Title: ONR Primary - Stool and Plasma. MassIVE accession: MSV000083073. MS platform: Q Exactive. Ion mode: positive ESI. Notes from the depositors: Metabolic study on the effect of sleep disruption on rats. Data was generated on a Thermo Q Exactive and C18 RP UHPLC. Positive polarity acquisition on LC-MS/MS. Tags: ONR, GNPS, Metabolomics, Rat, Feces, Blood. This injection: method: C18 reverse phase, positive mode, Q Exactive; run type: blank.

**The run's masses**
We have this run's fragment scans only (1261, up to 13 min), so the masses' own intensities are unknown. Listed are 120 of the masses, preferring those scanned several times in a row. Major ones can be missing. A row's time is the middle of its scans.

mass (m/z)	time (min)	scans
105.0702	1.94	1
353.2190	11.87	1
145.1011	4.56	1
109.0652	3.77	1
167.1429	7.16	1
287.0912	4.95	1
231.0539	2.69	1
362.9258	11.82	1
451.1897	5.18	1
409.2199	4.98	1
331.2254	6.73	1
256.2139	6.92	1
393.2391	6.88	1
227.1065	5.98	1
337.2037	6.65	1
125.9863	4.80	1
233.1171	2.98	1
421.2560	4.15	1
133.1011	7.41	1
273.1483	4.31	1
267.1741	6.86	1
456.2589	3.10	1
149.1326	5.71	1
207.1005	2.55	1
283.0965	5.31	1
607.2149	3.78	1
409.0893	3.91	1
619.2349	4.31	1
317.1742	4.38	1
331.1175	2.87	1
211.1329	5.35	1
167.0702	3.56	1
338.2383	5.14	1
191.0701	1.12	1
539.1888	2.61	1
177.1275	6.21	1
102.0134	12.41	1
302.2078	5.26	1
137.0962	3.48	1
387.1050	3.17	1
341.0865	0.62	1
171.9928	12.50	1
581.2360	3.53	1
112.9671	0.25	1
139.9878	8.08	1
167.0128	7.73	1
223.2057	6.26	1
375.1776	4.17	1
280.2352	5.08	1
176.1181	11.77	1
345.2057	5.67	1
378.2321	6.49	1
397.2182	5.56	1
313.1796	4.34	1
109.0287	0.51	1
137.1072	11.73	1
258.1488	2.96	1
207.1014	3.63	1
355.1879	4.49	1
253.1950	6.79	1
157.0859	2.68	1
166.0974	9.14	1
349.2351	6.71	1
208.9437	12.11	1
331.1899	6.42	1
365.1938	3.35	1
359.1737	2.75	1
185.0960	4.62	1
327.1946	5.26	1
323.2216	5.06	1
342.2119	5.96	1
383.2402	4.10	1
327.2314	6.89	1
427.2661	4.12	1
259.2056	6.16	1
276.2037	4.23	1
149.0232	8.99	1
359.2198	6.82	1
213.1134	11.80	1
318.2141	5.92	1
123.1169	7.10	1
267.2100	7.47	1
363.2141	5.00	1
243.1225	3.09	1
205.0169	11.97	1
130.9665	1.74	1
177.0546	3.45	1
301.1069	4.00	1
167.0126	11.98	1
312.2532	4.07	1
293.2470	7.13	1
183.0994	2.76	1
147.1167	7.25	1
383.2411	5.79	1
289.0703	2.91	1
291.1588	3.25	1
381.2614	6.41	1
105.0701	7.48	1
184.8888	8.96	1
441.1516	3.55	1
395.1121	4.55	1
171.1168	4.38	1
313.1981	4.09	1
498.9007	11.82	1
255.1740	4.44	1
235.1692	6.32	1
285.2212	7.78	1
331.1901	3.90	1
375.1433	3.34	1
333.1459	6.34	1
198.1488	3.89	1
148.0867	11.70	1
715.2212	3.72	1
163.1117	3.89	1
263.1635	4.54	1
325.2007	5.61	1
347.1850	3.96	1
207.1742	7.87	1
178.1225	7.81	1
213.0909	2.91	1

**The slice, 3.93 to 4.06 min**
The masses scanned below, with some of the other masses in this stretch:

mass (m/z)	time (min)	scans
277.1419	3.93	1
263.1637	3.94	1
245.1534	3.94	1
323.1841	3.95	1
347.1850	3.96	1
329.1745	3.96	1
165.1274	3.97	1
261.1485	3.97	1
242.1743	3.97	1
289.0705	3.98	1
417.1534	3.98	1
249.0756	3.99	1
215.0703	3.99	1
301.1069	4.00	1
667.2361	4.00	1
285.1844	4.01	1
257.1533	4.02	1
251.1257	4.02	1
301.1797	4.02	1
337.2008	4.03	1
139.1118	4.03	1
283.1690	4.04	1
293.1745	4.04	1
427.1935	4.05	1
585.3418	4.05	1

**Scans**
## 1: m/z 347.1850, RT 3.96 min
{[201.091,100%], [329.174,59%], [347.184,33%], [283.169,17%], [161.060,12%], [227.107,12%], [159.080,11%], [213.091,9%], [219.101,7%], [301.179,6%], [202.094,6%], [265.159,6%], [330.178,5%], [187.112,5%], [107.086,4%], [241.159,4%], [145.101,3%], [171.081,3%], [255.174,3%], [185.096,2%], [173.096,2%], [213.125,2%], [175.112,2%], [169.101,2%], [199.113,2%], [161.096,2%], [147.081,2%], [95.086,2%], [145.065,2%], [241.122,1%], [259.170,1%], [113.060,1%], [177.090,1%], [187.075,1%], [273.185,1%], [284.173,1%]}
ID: Composition C20H27O5+; not identified further. Likely class: Prenol lipids.
Fragment ions: 347.184: C20H27O5+ (precursor) | 329.174: C20H25O4+ loss of H2O | 283.169: C19H23O2+ loss of CH2O2 + H2O | 265.159: C19H21O+ | 227.107: C15H15O2+ | 213.091: C14H13O2+ | 201.091: C13H13O2+ | 187.112: C13H15O+ | 161.060: C10H9O2+ | 159.080: C11H11O+

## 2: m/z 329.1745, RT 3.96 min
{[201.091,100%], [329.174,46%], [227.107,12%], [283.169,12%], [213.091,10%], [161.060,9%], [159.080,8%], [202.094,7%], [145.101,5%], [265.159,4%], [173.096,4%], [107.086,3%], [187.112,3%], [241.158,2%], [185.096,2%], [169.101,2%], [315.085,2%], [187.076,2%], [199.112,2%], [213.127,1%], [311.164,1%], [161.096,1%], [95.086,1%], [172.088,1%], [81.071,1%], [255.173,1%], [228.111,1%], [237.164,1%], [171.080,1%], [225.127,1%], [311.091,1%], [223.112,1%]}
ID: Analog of 1,4a-dimethyl-9-oxo-7-propan-2-yl-3,4,10,10a-tetrahydro-2H-phenanthrene-1-carboxylic acid (CC(C)c1ccc2c(c1)C(=O)CC1C(C)(C(=O)O)CCCC21C); mass difference +13.9793, +O -H2. Formula C20H24O4, [M+H]+. Likely change: CH2 oxidized to a carbonyl. The formula is firmer than the structure.
Fragment ions: 329.174: C20H25O4+ (precursor) | 283.169: C19H23O2+ loss of CH2O2 | 265.159: C19H21O+ loss of CH2O2 + H2O | 227.107: C15H15O2+ | 223.112: C16H15O+ | 213.127: C15H17O+ | 213.091: C14H13O2+ | 201.091: C13H13O2+ | 199.112: C14H15O+ | 187.112: C13H15O+ | 187.076: C12H11O2+ | 173.096: C12H13O+ | 171.080: C12H11O+ | 161.096: C11H13O+ | 161.060: C10H9O2+ | 107.086: C8H11+

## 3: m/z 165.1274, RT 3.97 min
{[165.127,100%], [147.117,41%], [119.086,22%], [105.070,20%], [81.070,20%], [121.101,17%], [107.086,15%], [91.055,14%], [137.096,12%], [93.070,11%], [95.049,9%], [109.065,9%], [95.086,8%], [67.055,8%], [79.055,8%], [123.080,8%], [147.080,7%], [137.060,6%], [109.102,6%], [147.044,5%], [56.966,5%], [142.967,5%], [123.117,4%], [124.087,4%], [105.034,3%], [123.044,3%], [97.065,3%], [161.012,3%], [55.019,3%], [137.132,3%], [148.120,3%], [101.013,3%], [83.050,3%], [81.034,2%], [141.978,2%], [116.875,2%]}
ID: Composition C11H17O+; not identified further. Likely class: Organooxygen compounds.
Fragment ions: 165.127: C11H17O+ (precursor) | 147.117: C11H15+ loss of H2O | 137.132: C10H17+ loss of CO | 137.096: C9H13O+ loss of C2H4 | 123.117: C9H15+ loss of C2H2O | 123.080: C8H11O+ loss of C3H6 | 121.101: C9H13+ loss of C2H4O | 119.086: C9H11+ loss of C2H6O | 109.102: C8H13+ loss of C3H4O | 109.065: C7H9O+ loss of C4H8 | 107.086: C8H11+ loss of C3H6O | 105.070: C8H9+ loss of C3H8O | 97.065: C6H9O+ loss of C5H8 | 95.086: C7H11+ loss of C4H6O | 95.049: C6H7O+ loss of C5H10 | 93.070: C7H9+ loss of C4H8O | 91.055: C7H7+ loss of C4H10O | 83.050: C5H7O+ loss of C6H10 | 81.070: C6H9+ loss of C5H8O | 81.034: C5H5O+ loss of C6H12 | 79.055: C6H7+ loss of C5H10O | 67.055: C5H7+ loss of C6H10O | 55.019: C3H3O+

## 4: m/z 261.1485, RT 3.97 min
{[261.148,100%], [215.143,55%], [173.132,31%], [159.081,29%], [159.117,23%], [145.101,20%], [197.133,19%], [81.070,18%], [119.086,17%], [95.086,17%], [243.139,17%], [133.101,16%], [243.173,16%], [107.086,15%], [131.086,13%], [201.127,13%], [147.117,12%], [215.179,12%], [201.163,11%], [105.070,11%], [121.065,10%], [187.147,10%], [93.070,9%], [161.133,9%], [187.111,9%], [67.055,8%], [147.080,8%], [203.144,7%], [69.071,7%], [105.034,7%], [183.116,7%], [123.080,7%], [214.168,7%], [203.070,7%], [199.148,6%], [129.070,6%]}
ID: C16H21O3+; most likely C16H20O3 as [M+H]+. No structure assigned.
Fragment ions: 261.148: C16H21O3+ (precursor) | 243.139: C16H19O2+ loss of H2O | 215.143: C15H19O+ loss of CH2O2 | 203.144: C14H19O+ loss of C2H2O2 | 203.070: C12H11O3+ loss of C4H10 | 201.127: C14H17O+ loss of C2H4O2 | 199.148: C15H19+ loss of CH2O3 | 197.133: C15H17+ loss of CH2O2 + H2O | 173.132: C13H17+ loss of C3H4O3 | 161.133: C12H17+ | 159.117: C12H15+ | 159.081: C11H11O+ | 147.117: C11H15+ | 147.080: C10H11O+ | 145.101: C11H13+ | 133.101: C10H13+ | 131.086: C10H11+ | 129.070: C10H9+ | 123.080: C8H11O+ | 121.065: C8H9O+ | 119.086: C9H11+ | 107.086: C8H11+ | 105.070: C8H9+ | 105.034: C7H5O+ | 95.086: C7H11+ | 93.070: C7H9+ | 81.070: C6H9+ | 69.071: C5H9+ | 67.055: C5H7+

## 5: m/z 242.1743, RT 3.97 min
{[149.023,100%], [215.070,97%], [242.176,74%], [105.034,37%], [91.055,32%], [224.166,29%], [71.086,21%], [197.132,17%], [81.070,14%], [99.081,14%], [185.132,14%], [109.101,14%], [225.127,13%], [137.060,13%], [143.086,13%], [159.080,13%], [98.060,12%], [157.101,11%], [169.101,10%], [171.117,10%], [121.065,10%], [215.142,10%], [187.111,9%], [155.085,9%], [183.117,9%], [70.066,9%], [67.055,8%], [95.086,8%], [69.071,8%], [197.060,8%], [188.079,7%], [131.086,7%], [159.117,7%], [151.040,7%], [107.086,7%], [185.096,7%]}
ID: Fragments with one fitting formula: 109.101 C8H13+, 107.086 C8H11+, 99.081 C6H11O+, 98.060 C5H8NO+, 95.086 C7H11+, 81.070 C6H9+, 70.066 C4H8N+, 69.071 C5H9+, 67.055 C5H7+.

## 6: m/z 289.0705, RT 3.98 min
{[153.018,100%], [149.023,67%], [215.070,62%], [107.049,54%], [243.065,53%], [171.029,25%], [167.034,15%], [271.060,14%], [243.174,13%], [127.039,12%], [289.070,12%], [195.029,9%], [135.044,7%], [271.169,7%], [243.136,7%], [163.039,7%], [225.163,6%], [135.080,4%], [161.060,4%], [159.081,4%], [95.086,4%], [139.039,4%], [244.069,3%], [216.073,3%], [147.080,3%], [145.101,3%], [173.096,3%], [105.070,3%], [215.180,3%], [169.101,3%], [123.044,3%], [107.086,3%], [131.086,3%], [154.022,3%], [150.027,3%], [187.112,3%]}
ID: Level 2: Dihydrokaempferol | C15H12O6 | [M+H]+ | O=C1c2c(O)cc(O)cc2OC(c2ccc(O)cc2)C1O. (Phenylpropanoids and polyketides / Flavonoids).
Fragment ions: 289.070: C15H13O6+ (precursor) | 243.065: C14H11O4+ loss of CH2O2 | 215.070: C13H11O3+ loss of C2H2O3 | 195.029: C9H7O5+ from *C1Oc2cc(O)cc(O)c2C(=O)C1O | 167.034: C8H7O4+ | 163.039: C9H7O3+ | 153.018: C7H5O4+ | 149.023: C8H5O3+ | 139.039: C7H7O3+ | 135.044: C8H7O2+ | 127.039: C6H7O3+ | 123.044: C7H7O2+ | 107.049: C7H7O+

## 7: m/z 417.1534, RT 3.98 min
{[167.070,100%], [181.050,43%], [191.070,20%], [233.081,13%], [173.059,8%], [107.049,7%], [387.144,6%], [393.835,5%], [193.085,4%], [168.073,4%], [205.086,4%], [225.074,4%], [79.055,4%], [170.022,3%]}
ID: [M+H-H2O]+ of C22H26O9; best candidate, uncertain: Ciwujiatone, COc1cc(C(=O)C2COC(c3cc(OC)c(O)c(OC)c3)C2CO)cc(OC)c1O. Likely class: Furanoid lignans.
Fragment ions: 387.144: C21H23O7+ loss of CH2O | 233.081: C13H13O4+ | 205.086: C12H13O3+ | 191.070: C11H11O3+ | 181.050: C9H9O4+ | 167.070: C9H11O3+ | 107.049: C7H7O+
Candidates for C22H26O9 [M+H-H2O]+, with the chance of each: Ciwujiatone, COc1cc(C(=O)C2COC(c3cc(OC)c(O)c(OC)c3)C2CO)cc(OC)c1O: 0.59 | COc1cc(C2OCC3C2COC3(O)c2cc(OC)c(O)c(OC)c2)cc(OC)c1O (in silico): 0.03 | not listed: 0.38

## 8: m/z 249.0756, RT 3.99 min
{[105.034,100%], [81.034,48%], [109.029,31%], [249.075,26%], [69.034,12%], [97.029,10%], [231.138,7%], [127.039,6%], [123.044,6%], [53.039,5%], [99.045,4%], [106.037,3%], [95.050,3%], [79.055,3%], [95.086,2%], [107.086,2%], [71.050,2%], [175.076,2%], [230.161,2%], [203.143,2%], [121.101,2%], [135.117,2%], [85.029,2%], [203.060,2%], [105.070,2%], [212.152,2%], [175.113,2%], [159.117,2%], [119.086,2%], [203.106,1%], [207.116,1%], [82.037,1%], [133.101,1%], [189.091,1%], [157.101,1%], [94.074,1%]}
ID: Composition C13H13O5+; not identified further.
Fragment ions: 249.075: C13H13O5+ (precursor) | 127.039: C6H7O3+ | 123.044: C7H7O2+ | 109.029: C6H5O2+ | 105.034: C7H5O+ | 99.045: C5H7O2+ | 97.029: C5H5O2+ | 81.034: C5H5O+ | 69.034: C4H5O+ | 53.039: C4H5+
Candidates, with the chance of each: vacciniin, O=C(OCC1OC(O)C(O)C(O)C1O)c1ccccc1 as [M+H-2H2O]+: 0.09 | O=C(OC1COC2C(O)C(O)OC12)c1ccccc1 as [M+H-H2O]+: 0.08 | O=C(OC1C(O)C2COC(O2)C1O)c1ccccc1 as [M+H-H2O]+: 0.07 | O=C(OC1COC2C(=O)COC12)c1ccccc1 as [M+H]+: 0.05 | not listed: 0.71

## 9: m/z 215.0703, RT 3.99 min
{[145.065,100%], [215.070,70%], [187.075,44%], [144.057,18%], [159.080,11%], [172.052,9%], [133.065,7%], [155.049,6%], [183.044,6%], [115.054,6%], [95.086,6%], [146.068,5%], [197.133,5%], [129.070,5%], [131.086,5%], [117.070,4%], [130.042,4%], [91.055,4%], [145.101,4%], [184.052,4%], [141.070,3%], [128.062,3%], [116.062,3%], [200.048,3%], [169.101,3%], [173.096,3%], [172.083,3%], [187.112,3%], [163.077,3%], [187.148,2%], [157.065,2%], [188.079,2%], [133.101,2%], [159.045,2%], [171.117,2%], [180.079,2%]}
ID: Composition C13H11O3+; not identified further.
Fragment ions: 215.070: C13H11O3+ (precursor) | 187.075: C12H11O2+ loss of CO | 183.044: C12H7O2+ loss of CH4O | 159.080: C11H11O+ loss of C2O2 | 155.049: C11H7O+ loss of C2H4O2 | 145.065: C10H9O+ loss of C3H2O2 | 144.057: C10H8O+• | 133.065: C9H9O+ loss of C4H2O2 | 131.086: C10H11+ loss of C3O3 | 129.070: C10H9+ loss of C3H2O3 | 117.070: C9H9+ loss of C4H2O3 | 115.054: C9H7+ | 91.055: C7H7+

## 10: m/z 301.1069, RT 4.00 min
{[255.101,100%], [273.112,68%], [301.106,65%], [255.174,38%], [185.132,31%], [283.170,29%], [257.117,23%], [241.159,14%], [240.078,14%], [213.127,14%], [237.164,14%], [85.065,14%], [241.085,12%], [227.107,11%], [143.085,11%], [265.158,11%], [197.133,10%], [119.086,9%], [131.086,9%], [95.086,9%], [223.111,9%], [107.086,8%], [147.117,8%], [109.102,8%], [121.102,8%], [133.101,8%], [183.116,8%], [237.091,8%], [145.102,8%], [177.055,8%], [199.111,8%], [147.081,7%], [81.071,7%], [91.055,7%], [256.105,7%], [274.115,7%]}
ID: C17H17O5+; most likely C17H16O5 as [M+H]+. No structure assigned.
Fragment ions: 301.106: C17H17O5+ (precursor) | 257.117: C16H17O3+ loss of CO2 | 255.101: C16H15O3+ loss of CH2O2 | 240.078: C15H12O3+• | 227.107: C15H15O2+ loss of C2H2O3 | 223.111: C16H15O+ loss of CH2O4 | 213.127: C15H17O+ loss of C2O4 | 199.111: C14H15O+ | 185.132: C14H17+ | 177.055: C10H9O3+ | 147.081: C10H11O+ | 145.102: C11H13+ | 143.085: C11H11+ | 133.101: C10H13+ | 131.086: C10H11+ | 121.102: C9H13+ | 119.086: C9H11+ | 107.086: C8H11+ | 95.086: C7H11+ | 91.055: C7H7+ | 85.065: C5H9O+ | 81.071: C6H9+

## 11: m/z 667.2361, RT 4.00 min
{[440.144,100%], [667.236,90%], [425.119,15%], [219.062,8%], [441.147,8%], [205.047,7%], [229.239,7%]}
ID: Tentatively COc1cc(C(O)C(CO)Oc2c(OC)cc(C3OCC4C(c5cc(OC)c(O)c(OC)c5)OCC34)cc2OC)cc(OC)c1O or a related isomer (C33H40O13, [M+Na]+). Likely class: Furanoid lignans.
Fragment ions: 667.236: C33H40NaO13+ (precursor) | 440.144: C22H25NaO8+• | 219.062: C10H12NaO4+ | 205.047: C9H10NaO4+
Candidates for C33H40O13 [M+Na]+, with the chance of each: COc1cc(C(O)C(CO)Oc2c(OC)cc(C3OCC4C(c5cc(OC)c(O)c(OC)c5)OCC34)cc2OC)cc(OC)c1O: 0.23 | COc1cc(C2OCC3C(c4cc(OC)c(OC(CO)C(O)c5ccc(OC)c(O)c5OC)c(OC)c4)OCC23)cc(OC)c1O: 0.13 | not listed: 0.64

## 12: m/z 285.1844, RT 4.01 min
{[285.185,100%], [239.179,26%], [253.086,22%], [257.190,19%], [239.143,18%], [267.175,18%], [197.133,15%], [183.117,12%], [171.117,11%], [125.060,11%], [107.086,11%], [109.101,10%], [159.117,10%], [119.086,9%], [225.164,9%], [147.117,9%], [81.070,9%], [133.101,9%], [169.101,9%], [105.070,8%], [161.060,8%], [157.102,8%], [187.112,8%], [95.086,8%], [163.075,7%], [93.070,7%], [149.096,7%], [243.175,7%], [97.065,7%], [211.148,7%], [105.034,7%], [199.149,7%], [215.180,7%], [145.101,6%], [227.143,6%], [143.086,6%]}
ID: Composition C19H25O2+; not identified further.
Fragment ions: 285.185: C19H25O2+ (precursor) | 267.175: C19H23O+ loss of H2O | 257.190: C18H25O+ loss of CO | 243.175: C17H23O+ loss of C2H2O | 239.179: C18H23+ loss of CH2O2 | 239.143: C17H19O+ loss of C2H6O | 227.143: C16H19O+ loss of C3H6O | 225.164: C17H21+ loss of C2H4O2 | 215.180: C16H23+ loss of C3H2O2 | 211.148: C16H19+ loss of C3H6O2 | 199.149: C15H19+ loss of C4H6O2 | 197.133: C15H17+ loss of C4H8O2 | 187.112: C13H15O+ loss of C6H10O | 183.117: C14H15+ | 171.117: C13H15+ | 169.101: C13H13+ | 163.075: C10H11O2+ | 161.060: C10H9O2+ | 159.117: C12H15+ | 157.102: C12H13+ | 149.096: C10H13O+ | 147.117: C11H15+ | 145.101: C11H13+ | 143.086: C11H11+ | 133.101: C10H13+ | 125.060: C7H9O2+ | 119.086: C9H11+ | 109.101: C8H13+ | 107.086: C8H11+ | 105.070: C8H9+ | 105.034: C7H5O+ | 97.065: C6H9O+ | 95.086: C7H11+ | 93.070: C7H9+ | 81.070: C6H9+

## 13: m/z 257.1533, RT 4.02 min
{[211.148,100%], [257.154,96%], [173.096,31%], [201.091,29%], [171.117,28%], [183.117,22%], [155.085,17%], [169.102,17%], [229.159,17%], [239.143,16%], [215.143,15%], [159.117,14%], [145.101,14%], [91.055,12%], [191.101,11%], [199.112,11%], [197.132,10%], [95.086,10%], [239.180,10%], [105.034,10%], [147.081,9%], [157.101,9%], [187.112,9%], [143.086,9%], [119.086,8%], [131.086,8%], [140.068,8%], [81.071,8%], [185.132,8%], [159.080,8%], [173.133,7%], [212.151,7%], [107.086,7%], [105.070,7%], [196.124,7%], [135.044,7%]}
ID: Composition C17H21O2+; not identified further.
Fragment ions: 257.154: C17H21O2+ (precursor) | 239.143: C17H19O+ loss of H2O | 229.159: C16H21O+ loss of CO | 215.143: C15H19O+ loss of C2H2O | 211.148: C16H19+ loss of CH2O2 | 201.091: C13H13O2+ loss of C4H8 | 199.112: C14H15O+ loss of C3H6O | 197.132: C15H17+ loss of C2H4O2 | 187.112: C13H15O+ loss of C4H6O | 185.132: C14H17+ loss of C3H4O2 | 183.117: C14H15+ loss of C3H6O2 | 173.133: C13H17+ loss of C4H4O2 | 173.096: C12H13O+ loss of C5H8O | 171.117: C13H15+ loss of C4H6O2 | 169.102: C13H13+ loss of C4H8O2 | 159.117: C12H15+ loss of C5H6O2 | 159.080: C11H11O+ loss of C6H10O | 157.101: C12H13+ | 155.085: C12H11+ | 147.081: C10H11O+ | 145.101: C11H13+ | 143.086: C11H11+ | 135.044: C8H7O2+ | 131.086: C10H11+ | 119.086: C9H11+ | 107.086: C8H11+ | 105.070: C8H9+ | 105.034: C7H5O+ | 95.086: C7H11+ | 91.055: C7H7+ | 81.071: C6H9+

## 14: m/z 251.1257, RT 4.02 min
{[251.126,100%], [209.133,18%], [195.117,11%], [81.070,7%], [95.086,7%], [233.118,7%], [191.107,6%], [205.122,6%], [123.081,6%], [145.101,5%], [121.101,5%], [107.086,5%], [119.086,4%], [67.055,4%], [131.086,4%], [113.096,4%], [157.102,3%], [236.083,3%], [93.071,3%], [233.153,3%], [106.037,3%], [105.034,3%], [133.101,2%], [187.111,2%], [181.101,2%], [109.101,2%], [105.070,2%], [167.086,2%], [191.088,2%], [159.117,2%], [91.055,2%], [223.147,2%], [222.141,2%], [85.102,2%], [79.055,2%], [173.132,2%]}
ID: Composition C12H20NaO4+; not identified further. Another ion of the same compound would help confirm this.
Fragment ions: 251.126: C12H20NaO4+ (precursor) | 191.107: C12H15O2+ | 159.117: C12H15+ | 157.102: C12H13+ | 145.101: C11H13+ | 133.101: C10H13+ | 131.086: C10H11+ | 123.081: C8H11O+ | 121.101: C9H13+ | 119.086: C9H11+ | 113.096: C7H13O+ | 109.101: C8H13+ | 107.086: C8H11+ | 105.070: C8H9+ | 105.034: C7H5O+ | 95.086: C7H11+ | 93.071: C7H9+ | 91.055: C7H7+ | 85.102: C6H13+ | 81.070: C6H9+ | 79.055: C6H7+ | 67.055: C5H7+

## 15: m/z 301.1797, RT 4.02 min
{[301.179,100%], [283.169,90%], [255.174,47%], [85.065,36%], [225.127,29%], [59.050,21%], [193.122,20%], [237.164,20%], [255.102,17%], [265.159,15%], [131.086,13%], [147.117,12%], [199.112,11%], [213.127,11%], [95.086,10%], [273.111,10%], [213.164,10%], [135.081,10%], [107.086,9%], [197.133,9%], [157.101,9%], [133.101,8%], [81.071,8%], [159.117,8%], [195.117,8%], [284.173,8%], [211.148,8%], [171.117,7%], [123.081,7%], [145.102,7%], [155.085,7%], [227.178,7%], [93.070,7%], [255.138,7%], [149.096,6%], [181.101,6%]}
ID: Composition C19H25O3+; not identified further. May be an in-source fragment.
Fragment ions: 301.179: C19H25O3+ (precursor) | 283.169: C19H23O2+ loss of H2O | 265.159: C19H21O+ loss of 2 H2O | 255.138: C17H19O2+ loss of C2H6O | 237.164: C18H21+ loss of CH2O2 + H2O | 225.127: C16H17O+ loss of C3H8O2 | 213.164: C16H21+ loss of C3H4O3 | 213.127: C15H17O+ loss of C4H8O2 | 211.148: C16H19+ loss of C3H6O3 | 199.112: C14H15O+ | 197.133: C15H17+ | 195.117: C15H15+ | 193.122: C12H17O2+ | 171.117: C13H15+ | 159.117: C12H15+ | 157.101: C12H13+ | 155.085: C12H11+ | 149.096: C10H13O+ | 147.117: C11H15+ | 145.102: C11H13+ | 135.081: C9H11O+ | 133.101: C10H13+ | 131.086: C10H11+ | 123.081: C8H11O+ | 107.086: C8H11+ | 95.086: C7H11+ | 93.070: C7H9+ | 85.065: C5H9O+ | 81.071: C6H9+ | 59.050: C3H7O+

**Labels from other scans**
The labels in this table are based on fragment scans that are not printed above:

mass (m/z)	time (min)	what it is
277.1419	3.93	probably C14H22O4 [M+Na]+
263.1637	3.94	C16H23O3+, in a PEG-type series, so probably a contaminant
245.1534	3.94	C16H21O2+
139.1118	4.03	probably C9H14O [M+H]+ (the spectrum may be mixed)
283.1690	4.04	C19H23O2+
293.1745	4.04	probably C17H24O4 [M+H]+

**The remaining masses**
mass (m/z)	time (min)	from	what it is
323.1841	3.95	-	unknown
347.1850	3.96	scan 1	C20H27O5+
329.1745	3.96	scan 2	probably C20H24O4 [M+H]+
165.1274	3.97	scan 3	C11H17O+
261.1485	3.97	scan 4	probably C16H20O3 [M+H]+
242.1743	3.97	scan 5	unknown
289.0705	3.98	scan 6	putatively Dihydrokaempferol, C15H12O6 [M+H]+
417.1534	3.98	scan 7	tentatively Ciwujiatone, C22H26O9 [M+H-H2O]+
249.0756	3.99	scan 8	C13H13O5+
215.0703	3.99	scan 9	C13H11O3+
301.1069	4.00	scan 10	probably C17H16O5 [M+H]+
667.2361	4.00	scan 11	tentatively COc1cc(C(O)C(CO)Oc2c(OC)cc(C3OCC4C(c5cc(OC)c(O)c(OC)c5)OCC34)cc2OC)cc(OC)c1O or an isomer, C33H40O13 [M+Na]+
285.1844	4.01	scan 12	C19H25O2+
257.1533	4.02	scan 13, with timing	probably [M+H-2H2O]+ of the molecule that gives 293.1745 (C17H24O4)
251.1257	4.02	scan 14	probably C12H20NaO4+
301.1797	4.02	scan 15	C19H25O3+
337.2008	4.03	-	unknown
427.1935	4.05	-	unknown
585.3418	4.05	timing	probably [2M+H]+ of the molecule that gives 293.1745 (C17H24O4)

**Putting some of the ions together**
- At 4.04 min, 3 masses probably come from one molecule, C17H24O4: 293.1745 [M+H]+, 257.1533 [M+H-2H2O]+ and 585.3418 [2M+H]+.